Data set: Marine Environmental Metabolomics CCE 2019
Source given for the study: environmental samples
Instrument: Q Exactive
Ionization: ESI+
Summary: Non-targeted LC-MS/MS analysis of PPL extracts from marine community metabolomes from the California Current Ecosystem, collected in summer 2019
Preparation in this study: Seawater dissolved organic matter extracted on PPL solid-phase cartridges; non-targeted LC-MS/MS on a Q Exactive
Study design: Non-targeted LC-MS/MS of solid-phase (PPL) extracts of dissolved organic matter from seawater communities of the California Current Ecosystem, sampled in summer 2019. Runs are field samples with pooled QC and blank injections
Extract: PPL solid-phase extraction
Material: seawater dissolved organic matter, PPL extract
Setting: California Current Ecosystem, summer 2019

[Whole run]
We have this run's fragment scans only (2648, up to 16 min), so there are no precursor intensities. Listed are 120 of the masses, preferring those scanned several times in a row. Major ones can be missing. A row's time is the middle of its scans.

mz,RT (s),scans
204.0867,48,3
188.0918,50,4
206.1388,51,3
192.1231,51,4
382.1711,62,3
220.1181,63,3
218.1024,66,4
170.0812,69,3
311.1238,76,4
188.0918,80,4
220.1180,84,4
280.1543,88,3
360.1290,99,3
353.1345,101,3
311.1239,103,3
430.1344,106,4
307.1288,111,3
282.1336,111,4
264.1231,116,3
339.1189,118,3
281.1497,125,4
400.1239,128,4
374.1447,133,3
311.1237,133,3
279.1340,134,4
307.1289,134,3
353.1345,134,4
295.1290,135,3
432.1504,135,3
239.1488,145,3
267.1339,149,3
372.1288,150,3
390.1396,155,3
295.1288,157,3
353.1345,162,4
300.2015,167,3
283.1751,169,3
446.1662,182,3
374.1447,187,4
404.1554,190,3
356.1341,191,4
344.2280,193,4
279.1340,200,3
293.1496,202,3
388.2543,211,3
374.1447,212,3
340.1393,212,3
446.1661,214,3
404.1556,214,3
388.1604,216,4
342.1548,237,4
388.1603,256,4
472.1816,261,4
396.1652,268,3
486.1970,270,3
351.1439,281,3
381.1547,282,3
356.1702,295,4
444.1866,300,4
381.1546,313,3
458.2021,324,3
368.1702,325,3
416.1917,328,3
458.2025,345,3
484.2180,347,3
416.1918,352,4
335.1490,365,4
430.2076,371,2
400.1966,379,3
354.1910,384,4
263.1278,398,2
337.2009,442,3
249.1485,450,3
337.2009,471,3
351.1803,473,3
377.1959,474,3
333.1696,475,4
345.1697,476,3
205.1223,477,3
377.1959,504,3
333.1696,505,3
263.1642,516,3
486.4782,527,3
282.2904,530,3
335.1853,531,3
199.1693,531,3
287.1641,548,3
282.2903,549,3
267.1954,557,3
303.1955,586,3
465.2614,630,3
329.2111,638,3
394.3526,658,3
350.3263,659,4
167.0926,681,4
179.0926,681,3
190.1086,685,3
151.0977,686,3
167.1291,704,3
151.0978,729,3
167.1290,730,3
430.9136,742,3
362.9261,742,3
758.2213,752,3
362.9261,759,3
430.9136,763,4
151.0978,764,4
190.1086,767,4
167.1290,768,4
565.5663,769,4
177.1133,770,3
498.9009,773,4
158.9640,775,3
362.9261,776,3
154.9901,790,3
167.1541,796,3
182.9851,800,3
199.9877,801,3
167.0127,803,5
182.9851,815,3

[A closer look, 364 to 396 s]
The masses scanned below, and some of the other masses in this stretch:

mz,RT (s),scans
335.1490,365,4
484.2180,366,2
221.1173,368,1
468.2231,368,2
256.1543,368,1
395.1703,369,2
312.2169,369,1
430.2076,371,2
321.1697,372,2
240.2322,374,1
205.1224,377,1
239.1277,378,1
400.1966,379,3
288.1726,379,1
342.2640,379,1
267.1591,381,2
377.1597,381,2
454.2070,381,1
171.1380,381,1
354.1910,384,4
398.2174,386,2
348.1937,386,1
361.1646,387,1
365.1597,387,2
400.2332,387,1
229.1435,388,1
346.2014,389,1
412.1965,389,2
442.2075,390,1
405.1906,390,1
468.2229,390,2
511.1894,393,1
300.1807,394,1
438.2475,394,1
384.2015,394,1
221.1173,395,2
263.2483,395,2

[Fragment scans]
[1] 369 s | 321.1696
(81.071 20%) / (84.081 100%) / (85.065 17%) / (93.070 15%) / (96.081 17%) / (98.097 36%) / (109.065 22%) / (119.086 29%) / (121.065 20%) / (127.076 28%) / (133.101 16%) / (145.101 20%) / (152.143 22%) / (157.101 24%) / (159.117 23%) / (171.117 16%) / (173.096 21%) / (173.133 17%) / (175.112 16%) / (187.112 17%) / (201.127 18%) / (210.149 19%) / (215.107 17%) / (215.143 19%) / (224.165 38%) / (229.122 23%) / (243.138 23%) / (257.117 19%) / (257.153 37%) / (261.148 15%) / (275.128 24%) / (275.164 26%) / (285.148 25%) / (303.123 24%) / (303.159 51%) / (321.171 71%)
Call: Losses from the precursor: H2O to 303.159, 2 H2O to 285.148, CH2O2 to 275.164, CH2O2 + H2O to 257.153. By mass alone: 173.133 C13H17+, 171.117 C13H15+, 159.117 C12H15+, 157.101 C12H13+, 152.143 C10H18N+, 127.076 C7H11O2+, 121.065 C8H9O+, 119.086 C9H11+, 109.065 C7H9O+, 98.097 C6H12N+, 96.081 C6H10N+, 93.070 C7H9+, 85.065 C5H9O+, 84.081 C5H10N+, 81.071 C6H9+.

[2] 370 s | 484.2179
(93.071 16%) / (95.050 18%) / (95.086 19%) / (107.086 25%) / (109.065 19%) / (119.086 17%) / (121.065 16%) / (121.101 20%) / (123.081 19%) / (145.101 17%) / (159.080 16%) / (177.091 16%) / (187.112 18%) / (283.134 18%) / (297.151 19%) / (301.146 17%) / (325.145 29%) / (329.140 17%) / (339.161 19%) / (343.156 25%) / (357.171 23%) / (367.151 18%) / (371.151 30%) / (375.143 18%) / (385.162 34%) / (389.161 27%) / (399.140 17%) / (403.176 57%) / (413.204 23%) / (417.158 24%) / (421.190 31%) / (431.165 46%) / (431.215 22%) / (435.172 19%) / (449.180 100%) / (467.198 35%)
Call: C23H34NO10+; most likely C23H30O10 as [M+NH4]+. No structure assigned. Estimated probability 0.88.
Fragment ions: 403.176 C22H27O7+; 389.161 C21H25O7+; 371.151 C21H23O6+; 357.171 C21H25O5+; 343.156 C20H23O5+; 339.161 C21H23O4+; 325.145 C20H21O4+; 301.146 C18H21O4+; 187.112 C13H15O+; 177.091 C11H13O2+; 159.080 C11H11O+; 123.081 C8H11O+; 121.065 C8H9O+; 119.086 C9H11+; 109.065 C7H9O+; 107.086 C8H11+; 95.086 C7H11+; 95.050 C6H7O+; 93.071 C7H9+

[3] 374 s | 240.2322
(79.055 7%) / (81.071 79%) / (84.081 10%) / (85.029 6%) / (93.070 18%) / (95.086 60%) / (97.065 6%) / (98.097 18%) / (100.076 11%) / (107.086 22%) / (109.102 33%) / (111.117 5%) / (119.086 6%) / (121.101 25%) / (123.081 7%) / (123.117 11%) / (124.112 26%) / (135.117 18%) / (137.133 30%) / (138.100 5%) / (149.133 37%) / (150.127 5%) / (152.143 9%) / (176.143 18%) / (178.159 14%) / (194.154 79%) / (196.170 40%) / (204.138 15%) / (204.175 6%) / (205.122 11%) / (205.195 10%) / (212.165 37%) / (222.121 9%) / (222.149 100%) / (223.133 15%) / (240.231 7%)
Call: Composition C15H30NO+; not identified further. Estimated probability 0.99.
Fragment ions: 240.231 C15H30NO+ precursor; 205.195 C15H25+ (H2O + NH3 lost); 196.170 C12H22NO+ (C3H8 lost); 178.159 C12H20N+; 152.143 C10H18N+ (C5H12O lost); 137.133 C10H17+; 123.117 C9H15+; 123.081 C8H11O+; 119.086 C9H11+; 111.117 C8H15+; 109.102 C8H13+; 107.086 C8H11+; 97.065 C6H9O+; 95.086 C7H11+; 93.070 C7H9+; 81.071 C6H9+; 79.055 C6H7+

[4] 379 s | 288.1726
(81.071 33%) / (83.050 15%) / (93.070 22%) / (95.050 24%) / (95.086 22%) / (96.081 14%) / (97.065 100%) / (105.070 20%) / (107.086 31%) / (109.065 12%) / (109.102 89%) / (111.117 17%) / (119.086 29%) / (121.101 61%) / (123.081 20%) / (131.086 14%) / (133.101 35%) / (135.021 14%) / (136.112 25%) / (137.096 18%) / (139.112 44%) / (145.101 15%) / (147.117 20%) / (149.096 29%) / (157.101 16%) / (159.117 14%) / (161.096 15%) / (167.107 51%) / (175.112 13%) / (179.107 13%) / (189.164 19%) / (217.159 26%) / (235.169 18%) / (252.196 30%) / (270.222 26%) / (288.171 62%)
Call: Losses from the precursor: HCl to 252.196. By mass alone: 157.101 C12H13+, 147.117 C11H15+, 136.112 C9H14N+, 131.086 C10H11+, 123.081 C8H11O+, 119.086 C9H11+, 111.117 C8H15+, 109.102 C8H13+, 109.065 C7H9O+, 107.086 C8H11+, 105.070 C8H9+, 97.065 C6H9O+, 96.081 C6H10N+, 95.086 C7H11+, 95.050 C6H7O+, 93.070 C7H9+, 83.050 C5H7O+, 81.071 C6H9+. Tentative formulas, best first: C14H27NO3P+ 0.23.

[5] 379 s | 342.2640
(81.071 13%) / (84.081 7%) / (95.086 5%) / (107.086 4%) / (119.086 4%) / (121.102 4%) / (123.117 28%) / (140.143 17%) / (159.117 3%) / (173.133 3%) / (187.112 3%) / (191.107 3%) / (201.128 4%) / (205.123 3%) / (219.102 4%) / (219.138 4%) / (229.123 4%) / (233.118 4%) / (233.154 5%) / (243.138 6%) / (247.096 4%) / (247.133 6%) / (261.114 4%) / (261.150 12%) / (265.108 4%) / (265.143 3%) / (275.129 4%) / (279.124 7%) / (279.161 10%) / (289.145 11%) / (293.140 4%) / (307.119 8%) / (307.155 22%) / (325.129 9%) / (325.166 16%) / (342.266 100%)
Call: Best ion formula, uncertain: C19H36NO4+.

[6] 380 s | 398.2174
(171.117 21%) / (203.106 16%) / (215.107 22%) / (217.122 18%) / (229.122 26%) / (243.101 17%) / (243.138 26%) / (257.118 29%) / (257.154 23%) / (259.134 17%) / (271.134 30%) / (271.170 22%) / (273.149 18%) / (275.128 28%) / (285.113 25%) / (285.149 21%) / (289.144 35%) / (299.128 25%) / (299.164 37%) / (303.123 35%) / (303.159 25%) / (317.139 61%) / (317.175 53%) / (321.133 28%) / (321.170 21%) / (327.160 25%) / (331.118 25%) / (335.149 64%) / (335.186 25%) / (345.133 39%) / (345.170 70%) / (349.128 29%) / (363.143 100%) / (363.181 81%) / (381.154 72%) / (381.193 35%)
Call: C20H32NO7+; most likely C20H28O7 as [M+NH4]+. No structure assigned. Estimated probability 0.99.
Fragment ions: 381.193 C20H29O7+ (NH3 lost); 363.181 C20H27O6+ (H2O + NH3 lost); 345.170 C20H25O5+ (2 H2O + NH3 lost); 335.186 C19H27O5+ (CH5NO2 lost); 335.149 C18H23O6+; 327.160 C20H23O4+; 321.170 C18H25O5+ (C2H7NO2 lost); 321.133 C17H21O6+; 317.175 C19H25O4+; 317.139 C18H21O5+; 303.159 C18H23O4+; 303.123 C17H19O5+; 299.164 C19H23O3+; 299.128 C18H19O4+; 289.144 C17H21O4+; 285.149 C18H21O3+; 285.113 C17H17O4+; 273.149 C17H21O3+; 271.170 C18H23O2+; 271.134 C17H19O3+; 257.154 C17H21O2+; 217.122 C14H17O2+; 215.107 C14H15O2+; 171.117 C13H15+

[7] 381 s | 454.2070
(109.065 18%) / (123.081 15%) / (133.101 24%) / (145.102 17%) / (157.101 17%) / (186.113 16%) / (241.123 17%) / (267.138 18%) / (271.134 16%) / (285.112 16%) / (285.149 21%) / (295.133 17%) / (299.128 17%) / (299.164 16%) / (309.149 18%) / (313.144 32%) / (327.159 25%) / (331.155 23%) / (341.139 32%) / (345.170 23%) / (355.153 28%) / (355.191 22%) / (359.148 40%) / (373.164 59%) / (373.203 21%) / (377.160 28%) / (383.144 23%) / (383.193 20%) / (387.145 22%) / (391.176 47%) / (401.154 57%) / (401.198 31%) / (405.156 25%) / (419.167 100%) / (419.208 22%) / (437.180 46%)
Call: C22H32NO9+; most likely C22H28O9 as [M+NH4]+. No structure assigned. Estimated probability 0.98.
Fragment ions: 405.156 C21H25O8+; 391.176 C21H27O7+ (CH5NO2 lost); 387.145 C21H23O7+; 377.160 C20H25O7+ (C2H7NO2 lost); 345.170 C20H25O5+; 341.139 C20H21O5+; 331.155 C19H23O5+; 313.144 C19H21O4+; 309.149 C20H21O3+; 299.164 C19H23O3+; 295.133 C19H19O3+; 285.149 C18H21O3+; 271.134 C17H19O3+; 241.123 C16H17O2+; 186.113 C9H16NO3+; 157.101 C12H13+; 123.081 C8H11O+; 109.065 C7H9O+

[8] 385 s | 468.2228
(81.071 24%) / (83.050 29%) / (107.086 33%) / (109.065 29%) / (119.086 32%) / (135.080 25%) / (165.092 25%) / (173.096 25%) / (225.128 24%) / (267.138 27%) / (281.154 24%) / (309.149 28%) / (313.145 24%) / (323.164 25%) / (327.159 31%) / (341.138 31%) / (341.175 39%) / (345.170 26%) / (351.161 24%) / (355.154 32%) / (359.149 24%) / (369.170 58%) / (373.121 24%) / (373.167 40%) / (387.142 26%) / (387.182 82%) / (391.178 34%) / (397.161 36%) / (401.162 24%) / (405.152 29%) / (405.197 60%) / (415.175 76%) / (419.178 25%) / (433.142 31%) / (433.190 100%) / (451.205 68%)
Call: C23H34NO9+; most likely C23H30O9 as [M+NH4]+. No structure assigned. Estimated probability 0.94.
Fragment ions: 401.162 C22H25O7+; 391.178 C21H27O7+ (C2H7NO2 lost); 387.182 C22H27O6+; 369.170 C22H25O5+; 359.149 C20H23O6+; 355.154 C21H23O5+; 351.161 C22H23O4+; 345.170 C20H25O5+; 341.175 C21H25O4+; 327.159 C20H23O4+; 309.149 C20H21O3+; 225.128 C16H17O+; 173.096 C12H13O+; 165.092 C10H13O2+; 135.080 C9H11O+; 119.086 C9H11+; 109.065 C7H9O+; 107.086 C8H11+; 83.050 C5H7O+; 81.071 C6H9+

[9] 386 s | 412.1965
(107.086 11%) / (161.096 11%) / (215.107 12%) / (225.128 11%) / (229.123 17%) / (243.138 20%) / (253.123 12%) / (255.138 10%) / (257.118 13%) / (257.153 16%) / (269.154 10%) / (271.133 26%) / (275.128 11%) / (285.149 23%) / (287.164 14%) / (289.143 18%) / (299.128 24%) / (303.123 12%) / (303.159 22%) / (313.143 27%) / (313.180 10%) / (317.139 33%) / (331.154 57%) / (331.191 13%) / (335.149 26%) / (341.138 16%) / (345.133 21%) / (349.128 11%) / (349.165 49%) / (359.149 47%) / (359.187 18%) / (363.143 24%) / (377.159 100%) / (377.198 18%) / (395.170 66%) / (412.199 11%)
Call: C20H30NO8+; most likely C20H26O8 as [M+NH4]+. No structure assigned. Estimated probability 0.97.
Fragment ions: 412.199 C20H30NO8+ precursor; 395.170 C20H27O8+ (NH3 lost); 349.165 C19H25O6+ (CH5NO2 lost); 341.138 C20H21O5+; 335.149 C18H23O6+ (C2H7NO2 lost); 331.154 C19H23O5+; 317.139 C18H21O5+; 303.159 C18H23O4+; 303.123 C17H19O5+; 299.128 C18H19O4+; 289.143 C17H21O4+; 287.164 C18H23O3+; 285.149 C18H21O3+; 275.128 C16H19O4+; 271.133 C17H19O3+; 269.154 C18H21O2+; 255.138 C17H19O2+; 253.123 C17H17O2+; 229.123 C15H17O2+; 225.128 C16H17O+; 215.107 C14H15O2+; 107.086 C8H11+

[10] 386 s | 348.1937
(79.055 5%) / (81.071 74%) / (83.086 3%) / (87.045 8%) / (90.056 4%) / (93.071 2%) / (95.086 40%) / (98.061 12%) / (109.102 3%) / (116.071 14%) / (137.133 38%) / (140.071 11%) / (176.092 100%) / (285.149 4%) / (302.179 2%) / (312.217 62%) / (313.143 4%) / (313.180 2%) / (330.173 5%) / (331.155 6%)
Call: Losses from the precursor: HCl to 312.217. By mass alone: 137.133 C10H17+, 116.071 C5H10NO2+, 98.061 C5H8NO+, 95.086 C7H11+, 87.045 C4H7O2+, 81.071 C6H9+.

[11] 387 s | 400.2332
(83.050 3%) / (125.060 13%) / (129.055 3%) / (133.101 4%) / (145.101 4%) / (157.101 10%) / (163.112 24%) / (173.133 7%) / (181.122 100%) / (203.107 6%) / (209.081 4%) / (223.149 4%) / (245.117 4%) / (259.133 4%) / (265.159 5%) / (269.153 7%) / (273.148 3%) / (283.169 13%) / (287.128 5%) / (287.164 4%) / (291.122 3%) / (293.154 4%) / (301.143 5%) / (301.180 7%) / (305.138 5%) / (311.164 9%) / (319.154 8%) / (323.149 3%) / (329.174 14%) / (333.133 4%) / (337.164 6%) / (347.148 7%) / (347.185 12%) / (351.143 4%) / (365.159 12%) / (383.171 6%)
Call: Best ion formula, uncertain: C20H34NO7+. This ion alone may not settle the call. Estimated probability 0.79.
Fragment ions: 347.185 C20H27O5+ (2 H2O + NH3 lost); 265.159 C19H21O+; 223.149 C17H19+; 203.107 C13H15O2+; 181.122 C11H17O2+; 173.133 C13H17+; 163.112 C11H15O+; 157.101 C12H13+; 125.060 C7H9O2+

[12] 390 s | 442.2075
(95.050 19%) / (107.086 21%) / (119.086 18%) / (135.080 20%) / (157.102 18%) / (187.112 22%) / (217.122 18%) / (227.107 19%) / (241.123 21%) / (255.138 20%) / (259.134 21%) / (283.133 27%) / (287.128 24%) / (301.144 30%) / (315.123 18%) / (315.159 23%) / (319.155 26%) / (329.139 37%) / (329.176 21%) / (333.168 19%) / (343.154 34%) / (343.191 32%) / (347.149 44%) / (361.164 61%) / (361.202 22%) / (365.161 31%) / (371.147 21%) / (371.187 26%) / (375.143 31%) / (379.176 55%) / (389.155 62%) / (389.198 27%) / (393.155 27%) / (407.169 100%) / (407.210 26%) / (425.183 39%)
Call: C21H32NO9+; most likely C21H28O9 as [M+NH4]+. No structure assigned. Estimated probability 0.97.
Fragment ions: 425.183 C21H29O9+ (NH3 lost); 393.155 C20H25O8+; 379.176 C20H27O7+ (CH5NO2 lost); 365.161 C19H25O7+ (C2H7NO2 lost); 347.149 C19H23O6+; 329.176 C20H25O4+; 329.139 C19H21O5+; 319.155 C18H23O5+; 315.159 C19H23O4+; 315.123 C18H19O5+; 301.144 C18H21O4+; 283.133 C18H19O3+; 259.134 C16H19O3+; 241.123 C16H17O2+; 227.107 C15H15O2+; 187.112 C13H15O+; 157.102 C12H13+; 135.080 C9H11O+; 119.086 C9H11+; 107.086 C8H11+; 95.050 C6H7O+

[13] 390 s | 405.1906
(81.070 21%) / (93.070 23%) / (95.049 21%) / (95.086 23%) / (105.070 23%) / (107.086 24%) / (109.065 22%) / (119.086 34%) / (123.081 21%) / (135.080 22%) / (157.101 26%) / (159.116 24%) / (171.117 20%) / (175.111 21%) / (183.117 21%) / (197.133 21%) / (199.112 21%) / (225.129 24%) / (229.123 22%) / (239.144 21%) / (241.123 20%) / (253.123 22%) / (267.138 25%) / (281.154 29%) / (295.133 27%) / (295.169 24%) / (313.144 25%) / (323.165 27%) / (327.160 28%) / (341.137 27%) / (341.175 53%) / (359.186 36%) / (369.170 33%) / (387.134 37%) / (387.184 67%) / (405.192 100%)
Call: C22H29O7+; most likely C22H28O7 as [M+H]+. No structure assigned. Estimated probability 0.83.
Fragment ions: 405.192 C22H29O7+ precursor; 369.170 C22H25O5+ (2 H2O lost); 359.186 C21H27O5+ (CH2O2 lost); 341.175 C21H25O4+ (CH2O2 + H2O lost); 327.160 C20H23O4+ (C2H6O3 lost); 323.165 C21H23O3+; 313.144 C19H21O4+ (C3H8O3 lost); 295.169 C20H23O2+; 295.133 C19H19O3+; 281.154 C19H21O2+; 267.138 C18H19O2+; 253.123 C17H17O2+; 241.123 C16H17O2+; 239.144 C17H19O+; 229.123 C15H17O2+; 225.129 C16H17O+; 199.112 C14H15O+; 197.133 C15H17+; 183.117 C14H15+; 171.117 C13H15+; 157.101 C12H13+; 135.080 C9H11O+; 123.081 C8H11O+; 119.086 C9H11+; 109.065 C7H9O+; 107.086 C8H11+; 105.070 C8H9+; 95.086 C7H11+; 95.049 C6H7O+; 93.070 C7H9+; 81.070 C6H9+

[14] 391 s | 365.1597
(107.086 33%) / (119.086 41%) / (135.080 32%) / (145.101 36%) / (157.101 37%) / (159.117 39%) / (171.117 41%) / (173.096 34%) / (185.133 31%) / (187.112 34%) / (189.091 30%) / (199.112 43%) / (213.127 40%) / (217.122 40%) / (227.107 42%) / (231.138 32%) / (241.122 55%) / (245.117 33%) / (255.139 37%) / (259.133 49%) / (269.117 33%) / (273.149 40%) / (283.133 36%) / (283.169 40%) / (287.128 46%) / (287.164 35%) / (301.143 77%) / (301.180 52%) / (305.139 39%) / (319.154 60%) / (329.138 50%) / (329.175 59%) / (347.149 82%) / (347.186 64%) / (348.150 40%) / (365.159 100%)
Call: C19H25O7+; most likely C19H24O7 as [M+H]+. No structure assigned. Estimated probability 0.89.
Fragment ions: 365.159 C19H25O7+ precursor; 305.139 C17H21O5+ (C2H4O2 lost); 301.143 C18H21O4+ (CH2O2 + H2O lost); 287.164 C18H23O3+ (CH2O4 lost); 287.128 C17H19O4+ (C2H6O3 lost); 283.133 C18H19O3+; 273.149 C17H21O3+ (C2H4O4 lost); 269.117 C17H17O3+; 259.133 C16H19O3+; 255.139 C17H19O2+; 241.122 C16H17O2+; 227.107 C15H15O2+; 213.127 C15H17O+; 199.112 C14H15O+; 189.091 C12H13O2+; 187.112 C13H15O+; 185.133 C14H17+; 173.096 C12H13O+; 171.117 C13H15+; 159.117 C12H15+; 157.101 C12H13+; 135.080 C9H11O+; 119.086 C9H11+; 107.086 C8H11+

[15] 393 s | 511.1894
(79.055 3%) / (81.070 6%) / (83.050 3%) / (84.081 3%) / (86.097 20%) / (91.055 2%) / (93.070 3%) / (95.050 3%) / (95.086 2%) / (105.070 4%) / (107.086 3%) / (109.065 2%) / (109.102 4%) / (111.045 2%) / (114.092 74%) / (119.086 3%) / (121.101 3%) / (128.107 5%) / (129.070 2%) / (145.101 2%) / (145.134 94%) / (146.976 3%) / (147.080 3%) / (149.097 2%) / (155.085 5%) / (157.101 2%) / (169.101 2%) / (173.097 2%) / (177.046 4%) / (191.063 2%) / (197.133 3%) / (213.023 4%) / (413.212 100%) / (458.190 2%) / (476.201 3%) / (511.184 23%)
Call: By mass alone: 145.134 C7H17N2O+, 114.092 C6H12NO+, 86.097 C5H12N+, 81.070 C6H9+.

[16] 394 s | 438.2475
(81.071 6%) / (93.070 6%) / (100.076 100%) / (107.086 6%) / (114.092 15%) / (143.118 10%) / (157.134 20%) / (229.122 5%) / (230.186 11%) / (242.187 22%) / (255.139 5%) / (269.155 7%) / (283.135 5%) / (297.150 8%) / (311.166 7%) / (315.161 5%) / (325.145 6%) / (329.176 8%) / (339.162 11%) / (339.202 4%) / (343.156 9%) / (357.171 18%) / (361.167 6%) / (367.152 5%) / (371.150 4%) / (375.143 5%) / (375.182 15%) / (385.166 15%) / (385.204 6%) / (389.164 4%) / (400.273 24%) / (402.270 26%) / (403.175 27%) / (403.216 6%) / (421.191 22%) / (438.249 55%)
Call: By mass alone: 114.092 C6H12NO+, 107.086 C8H11+, 100.076 C5H10NO+, 93.070 C7H9+, 81.071 C6H9+.

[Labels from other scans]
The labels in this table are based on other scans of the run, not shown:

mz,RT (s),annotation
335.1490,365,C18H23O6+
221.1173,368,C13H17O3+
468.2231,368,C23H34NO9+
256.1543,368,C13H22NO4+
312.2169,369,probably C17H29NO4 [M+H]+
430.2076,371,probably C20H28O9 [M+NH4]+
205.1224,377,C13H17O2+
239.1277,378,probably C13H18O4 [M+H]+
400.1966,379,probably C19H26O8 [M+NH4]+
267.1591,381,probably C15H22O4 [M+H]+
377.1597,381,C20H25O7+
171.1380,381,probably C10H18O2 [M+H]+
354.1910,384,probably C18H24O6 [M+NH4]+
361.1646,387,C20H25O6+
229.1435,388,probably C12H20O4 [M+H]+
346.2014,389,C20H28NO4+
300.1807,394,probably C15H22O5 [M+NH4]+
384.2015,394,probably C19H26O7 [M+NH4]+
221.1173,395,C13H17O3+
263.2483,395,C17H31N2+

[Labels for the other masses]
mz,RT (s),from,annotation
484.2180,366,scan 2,probably C23H30O10 [M+NH4]+
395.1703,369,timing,probably [M+H-H2O]+ of the molecule that gives 430.2076 (C20H28O9)
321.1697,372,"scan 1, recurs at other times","unlabelled (perhaps background, or a peak's tail)"
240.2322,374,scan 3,C15H30NO+
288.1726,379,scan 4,unlabelled
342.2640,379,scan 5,tentatively C19H36NO4+
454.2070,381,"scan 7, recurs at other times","probably C22H28O9 [M+NH4]+ (perhaps background, or a peak's tail)"
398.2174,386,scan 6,probably C20H28O7 [M+NH4]+
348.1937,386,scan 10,unlabelled
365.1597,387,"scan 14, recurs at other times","probably C19H24O7 [M+H]+ (perhaps background, or a peak's tail)"
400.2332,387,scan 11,tentatively C20H34NO7+
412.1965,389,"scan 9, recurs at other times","probably C20H26O8 [M+NH4]+ (perhaps background, or a peak's tail)"
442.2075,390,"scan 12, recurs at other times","probably C21H28O9 [M+NH4]+ (perhaps background, or a peak's tail)"
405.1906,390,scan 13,probably C22H28O7 [M+H]+
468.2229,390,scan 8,probably C23H30O9 [M+NH4]+
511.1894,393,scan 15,unlabelled
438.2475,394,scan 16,unlabelled

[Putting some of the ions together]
- At 371 s, 2 masses probably come from one molecule, C20H28O9: 430.2076 [M+NH4]+ and 395.1703 [M+H-H2O]+.